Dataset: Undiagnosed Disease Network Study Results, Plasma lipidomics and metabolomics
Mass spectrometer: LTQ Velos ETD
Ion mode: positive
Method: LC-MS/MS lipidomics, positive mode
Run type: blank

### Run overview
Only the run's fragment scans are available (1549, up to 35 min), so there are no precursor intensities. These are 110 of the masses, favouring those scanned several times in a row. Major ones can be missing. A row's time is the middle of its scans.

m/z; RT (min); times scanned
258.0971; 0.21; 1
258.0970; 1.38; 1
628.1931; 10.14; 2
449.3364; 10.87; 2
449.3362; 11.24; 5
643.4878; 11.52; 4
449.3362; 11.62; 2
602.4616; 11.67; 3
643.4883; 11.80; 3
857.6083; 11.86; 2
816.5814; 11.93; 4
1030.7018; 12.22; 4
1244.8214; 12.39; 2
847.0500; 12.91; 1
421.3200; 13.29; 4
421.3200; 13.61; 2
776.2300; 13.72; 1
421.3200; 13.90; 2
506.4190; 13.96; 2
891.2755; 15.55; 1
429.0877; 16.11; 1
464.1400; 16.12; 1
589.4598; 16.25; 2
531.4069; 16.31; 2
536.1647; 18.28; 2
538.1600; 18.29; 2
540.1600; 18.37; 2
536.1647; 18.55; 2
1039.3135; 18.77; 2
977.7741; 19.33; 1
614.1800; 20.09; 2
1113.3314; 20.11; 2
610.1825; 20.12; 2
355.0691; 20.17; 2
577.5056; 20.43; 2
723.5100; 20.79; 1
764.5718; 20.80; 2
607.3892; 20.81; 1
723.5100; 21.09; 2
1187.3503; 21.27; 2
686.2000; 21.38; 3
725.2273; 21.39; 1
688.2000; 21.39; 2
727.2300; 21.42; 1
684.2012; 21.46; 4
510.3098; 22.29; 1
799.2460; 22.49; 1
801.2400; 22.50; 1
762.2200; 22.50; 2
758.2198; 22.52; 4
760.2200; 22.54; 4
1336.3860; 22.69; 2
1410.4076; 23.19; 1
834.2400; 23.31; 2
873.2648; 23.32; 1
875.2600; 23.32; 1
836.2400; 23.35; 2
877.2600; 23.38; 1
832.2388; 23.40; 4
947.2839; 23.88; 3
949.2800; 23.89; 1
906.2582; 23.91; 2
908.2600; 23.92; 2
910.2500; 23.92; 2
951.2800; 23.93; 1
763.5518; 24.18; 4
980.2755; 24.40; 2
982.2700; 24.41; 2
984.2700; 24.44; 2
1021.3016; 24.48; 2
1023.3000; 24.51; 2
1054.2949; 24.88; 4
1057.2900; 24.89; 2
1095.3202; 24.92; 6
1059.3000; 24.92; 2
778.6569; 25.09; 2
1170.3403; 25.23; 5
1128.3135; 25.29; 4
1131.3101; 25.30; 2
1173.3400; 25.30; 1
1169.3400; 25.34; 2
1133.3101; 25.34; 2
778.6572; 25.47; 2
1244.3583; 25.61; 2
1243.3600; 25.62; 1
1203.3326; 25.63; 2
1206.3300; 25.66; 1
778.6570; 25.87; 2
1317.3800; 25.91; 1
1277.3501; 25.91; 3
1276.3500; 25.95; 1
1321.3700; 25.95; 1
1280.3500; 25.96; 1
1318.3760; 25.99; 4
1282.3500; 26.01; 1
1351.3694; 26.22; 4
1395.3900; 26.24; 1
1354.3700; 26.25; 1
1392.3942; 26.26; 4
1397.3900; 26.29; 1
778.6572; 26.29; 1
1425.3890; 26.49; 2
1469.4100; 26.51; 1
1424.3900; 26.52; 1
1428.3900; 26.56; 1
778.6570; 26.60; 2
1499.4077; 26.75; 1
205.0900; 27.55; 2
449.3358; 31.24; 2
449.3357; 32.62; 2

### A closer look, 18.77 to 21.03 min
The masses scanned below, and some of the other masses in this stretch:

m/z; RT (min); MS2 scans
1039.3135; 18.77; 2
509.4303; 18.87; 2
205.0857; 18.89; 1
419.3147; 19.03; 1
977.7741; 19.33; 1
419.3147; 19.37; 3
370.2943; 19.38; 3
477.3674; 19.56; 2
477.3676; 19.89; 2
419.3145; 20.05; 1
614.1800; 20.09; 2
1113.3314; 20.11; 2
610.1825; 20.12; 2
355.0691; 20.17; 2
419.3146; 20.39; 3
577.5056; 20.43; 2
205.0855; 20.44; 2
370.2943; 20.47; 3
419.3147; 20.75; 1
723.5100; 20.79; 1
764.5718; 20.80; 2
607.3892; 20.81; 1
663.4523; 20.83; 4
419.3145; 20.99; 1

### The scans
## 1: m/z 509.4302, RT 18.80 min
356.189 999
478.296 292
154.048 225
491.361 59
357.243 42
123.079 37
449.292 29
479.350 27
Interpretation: Best ion formula, uncertain: C30H57N2O4+. A better scan would help confirm this. Some main peaks are unassigned, so the spectrum may be mixed.

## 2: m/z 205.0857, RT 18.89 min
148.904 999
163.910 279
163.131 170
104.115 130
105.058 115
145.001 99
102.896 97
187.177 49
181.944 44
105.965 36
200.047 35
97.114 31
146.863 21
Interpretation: Best ion formula, uncertain: C12H13O3+. A better scan would help confirm this. Some main peaks are unassigned, so the spectrum may be mixed.

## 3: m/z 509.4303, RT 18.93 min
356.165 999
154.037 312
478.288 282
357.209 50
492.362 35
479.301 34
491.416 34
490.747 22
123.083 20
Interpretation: Best ion formula, uncertain: C30H57N2O4+. A better scan would help confirm this.

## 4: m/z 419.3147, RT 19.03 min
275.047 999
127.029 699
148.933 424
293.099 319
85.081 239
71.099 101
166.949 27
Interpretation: Best ion formula, uncertain: C26H43O4+. A better scan would help confirm this. Some main peaks are unassigned, so the spectrum may be mixed.

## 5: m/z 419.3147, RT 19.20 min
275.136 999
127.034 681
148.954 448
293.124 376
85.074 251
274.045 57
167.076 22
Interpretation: Best ion formula, uncertain: C26H43O4+. A better scan would help confirm this. Some main peaks are unassigned, so the spectrum may be mixed.

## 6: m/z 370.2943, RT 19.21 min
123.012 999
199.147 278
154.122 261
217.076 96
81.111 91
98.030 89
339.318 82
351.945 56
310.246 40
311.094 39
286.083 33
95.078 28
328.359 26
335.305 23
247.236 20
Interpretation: Best ion formula, uncertain: C21H40NO4+.

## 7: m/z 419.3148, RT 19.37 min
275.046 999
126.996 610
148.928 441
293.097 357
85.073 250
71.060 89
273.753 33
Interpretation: Composition C26H43O4+; not identified further. A better scan would help confirm this. Some main peaks are unassigned, so the spectrum may be mixed.

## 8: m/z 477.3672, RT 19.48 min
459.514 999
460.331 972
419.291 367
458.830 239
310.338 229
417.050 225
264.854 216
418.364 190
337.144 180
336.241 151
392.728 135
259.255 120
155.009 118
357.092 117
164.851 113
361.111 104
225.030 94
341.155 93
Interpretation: Best ion formula, uncertain: C28H49N2O4+. A better scan would help confirm this.

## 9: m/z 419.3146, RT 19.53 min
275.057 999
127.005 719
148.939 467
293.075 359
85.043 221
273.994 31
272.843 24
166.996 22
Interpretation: Best ion formula, uncertain: C26H43O4+. A better scan would help confirm this. Some main peaks are unassigned, so the spectrum may be mixed.

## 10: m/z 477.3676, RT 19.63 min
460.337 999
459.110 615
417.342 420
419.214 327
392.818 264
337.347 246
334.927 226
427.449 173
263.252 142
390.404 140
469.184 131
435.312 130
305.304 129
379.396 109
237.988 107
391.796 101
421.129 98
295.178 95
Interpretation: Best ion formula, uncertain: C28H49N2O4+.

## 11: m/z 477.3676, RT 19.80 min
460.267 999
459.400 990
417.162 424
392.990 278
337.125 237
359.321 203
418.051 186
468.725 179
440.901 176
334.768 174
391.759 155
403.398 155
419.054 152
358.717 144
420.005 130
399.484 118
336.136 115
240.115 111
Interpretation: Best ion formula, uncertain: C28H49N2O4+. A better scan would help confirm this. Some main peaks are unassigned, so the spectrum may be mixed.

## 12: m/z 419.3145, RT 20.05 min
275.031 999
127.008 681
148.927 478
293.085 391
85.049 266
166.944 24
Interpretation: Best ion formula, uncertain: C26H43O4+. A better scan would help confirm this. Some main peaks are unassigned, so the spectrum may be mixed.

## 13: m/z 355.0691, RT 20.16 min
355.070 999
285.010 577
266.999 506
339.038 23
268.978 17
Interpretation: Likely siloxane background ion.

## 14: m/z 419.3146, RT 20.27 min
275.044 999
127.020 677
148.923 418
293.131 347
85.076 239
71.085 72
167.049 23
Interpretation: Best ion formula, uncertain: C26H43O4+. A better scan would help confirm this. Some main peaks are unassigned, so the spectrum may be mixed.

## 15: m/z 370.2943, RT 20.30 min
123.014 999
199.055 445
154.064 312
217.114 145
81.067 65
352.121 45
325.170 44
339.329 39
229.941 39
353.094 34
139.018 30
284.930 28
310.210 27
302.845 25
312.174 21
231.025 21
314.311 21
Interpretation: Best ion formula, uncertain: C21H40NO4+. A better scan would help confirm this.

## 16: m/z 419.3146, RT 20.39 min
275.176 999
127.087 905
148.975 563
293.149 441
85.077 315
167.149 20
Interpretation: Best ion formula, uncertain: C26H43O4+. A better scan would help confirm this. Some main peaks are unassigned, so the spectrum may be mixed.

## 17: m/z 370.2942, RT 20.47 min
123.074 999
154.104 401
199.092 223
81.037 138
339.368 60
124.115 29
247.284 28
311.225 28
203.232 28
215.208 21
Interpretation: Best ion formula, uncertain: C21H40NO4+. A better scan would help confirm this. Some main peaks are unassigned, so the spectrum may be mixed.

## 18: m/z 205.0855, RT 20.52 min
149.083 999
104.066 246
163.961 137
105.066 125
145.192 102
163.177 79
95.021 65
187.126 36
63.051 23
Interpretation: Best ion formula, uncertain: C12H13O3+. A better scan would help confirm this. Some main peaks are unassigned, so the spectrum may be mixed.

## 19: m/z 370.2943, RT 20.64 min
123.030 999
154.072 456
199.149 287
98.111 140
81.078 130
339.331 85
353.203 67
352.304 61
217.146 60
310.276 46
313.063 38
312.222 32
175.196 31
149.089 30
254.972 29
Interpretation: Best ion formula, uncertain: C21H40NO4+. A better scan would help confirm this. Some main peaks are unassigned, so the spectrum may be mixed.

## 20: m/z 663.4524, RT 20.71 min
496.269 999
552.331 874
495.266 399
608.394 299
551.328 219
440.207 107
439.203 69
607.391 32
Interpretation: Likely Tris(2,4-di-tert-butylphenyl)phosphate, CC(C)(C)c1ccc(OP(=O)(Oc2ccc(C(C)(C)C)cc2C(C)(C)C)Oc2ccc(C(C)(C)C)cc2C(C)(C)C)c(C(C)(C)C)c1 (C42H63O4P, [M+H]+).

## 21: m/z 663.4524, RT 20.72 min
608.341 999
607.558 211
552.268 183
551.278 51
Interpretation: Composition C42H64O4P+; not identified further. A better scan would help confirm this. Some main peaks are unassigned, so the spectrum may be mixed.

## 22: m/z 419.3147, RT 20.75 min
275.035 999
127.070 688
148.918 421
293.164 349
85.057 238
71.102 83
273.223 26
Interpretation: Best ion formula, uncertain: C26H43O4+. A better scan would help confirm this. Some main peaks are unassigned, so the spectrum may be mixed.

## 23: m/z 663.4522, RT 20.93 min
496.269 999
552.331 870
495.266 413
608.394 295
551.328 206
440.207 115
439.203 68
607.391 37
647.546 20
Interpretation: Likely Tris(2,4-di-tert-butylphenyl)phosphate, CC(C)(C)c1ccc(OP(=O)(Oc2ccc(C(C)(C)C)cc2C(C)(C)C)Oc2ccc(C(C)(C)C)cc2C(C)(C)C)c(C(C)(C)C)c1 (C42H63O4P, [M+H]+).

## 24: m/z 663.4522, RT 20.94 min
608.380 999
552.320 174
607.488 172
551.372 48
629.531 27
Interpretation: Composition C42H64O4P+; not identified further. A better scan would help confirm this. Some main peaks are unassigned, so the spectrum may be mixed.

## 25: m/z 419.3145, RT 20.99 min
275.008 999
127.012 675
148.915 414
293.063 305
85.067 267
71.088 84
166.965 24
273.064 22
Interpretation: Best ion formula, uncertain: C26H43O4+. A better scan would help confirm this. Some main peaks are unassigned, so the spectrum may be mixed.

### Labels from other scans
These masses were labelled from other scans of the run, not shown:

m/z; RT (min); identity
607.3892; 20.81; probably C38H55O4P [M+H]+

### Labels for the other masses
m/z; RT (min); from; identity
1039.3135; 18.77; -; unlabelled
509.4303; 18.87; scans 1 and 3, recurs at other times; tentatively C30H57N2O4+ (the spectrum may be mixed) (perhaps background, or a peak's tail)
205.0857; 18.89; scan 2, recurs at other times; tentatively C12H13O3+ (the spectrum may be mixed) (perhaps background, or a peak's tail)
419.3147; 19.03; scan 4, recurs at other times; tentatively C26H43O4+ (the spectrum may be mixed) (perhaps background, or a peak's tail)
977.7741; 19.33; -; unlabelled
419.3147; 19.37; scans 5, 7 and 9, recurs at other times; tentatively C26H43O4+ (the spectrum may be mixed) (perhaps background, or a peak's tail)
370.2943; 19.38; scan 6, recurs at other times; tentatively C21H40NO4+ (perhaps background, or a peak's tail)
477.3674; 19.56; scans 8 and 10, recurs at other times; tentatively C28H49N2O4+ (perhaps background, or a peak's tail)
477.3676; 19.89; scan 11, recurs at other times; tentatively C28H49N2O4+ (the spectrum may be mixed) (perhaps background, or a peak's tail)
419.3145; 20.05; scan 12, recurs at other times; tentatively C26H43O4+ (the spectrum may be mixed) (perhaps background, or a peak's tail)
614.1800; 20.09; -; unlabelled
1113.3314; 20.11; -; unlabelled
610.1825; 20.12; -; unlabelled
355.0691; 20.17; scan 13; probably a siloxane background ion
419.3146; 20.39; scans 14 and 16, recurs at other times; tentatively C26H43O4+ (the spectrum may be mixed) (perhaps background, or a peak's tail)
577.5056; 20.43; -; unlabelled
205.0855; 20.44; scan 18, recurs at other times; tentatively C12H13O3+ (the spectrum may be mixed) (perhaps background, or a peak's tail)
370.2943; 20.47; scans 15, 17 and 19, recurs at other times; tentatively C21H40NO4+ (perhaps background, or a peak's tail)
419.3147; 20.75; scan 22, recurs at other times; tentatively C26H43O4+ (the spectrum may be mixed) (perhaps background, or a peak's tail)
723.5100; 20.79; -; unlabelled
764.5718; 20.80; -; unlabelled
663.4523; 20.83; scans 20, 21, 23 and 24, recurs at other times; likely Tris(2,4-di-tert-butylphenyl)phosphate, C42H63O4P [M+H]+, usually a lab contaminant (perhaps background, or a peak's tail)
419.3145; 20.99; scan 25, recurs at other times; tentatively C26H43O4+ (the spectrum may be mixed) (perhaps background, or a peak's tail)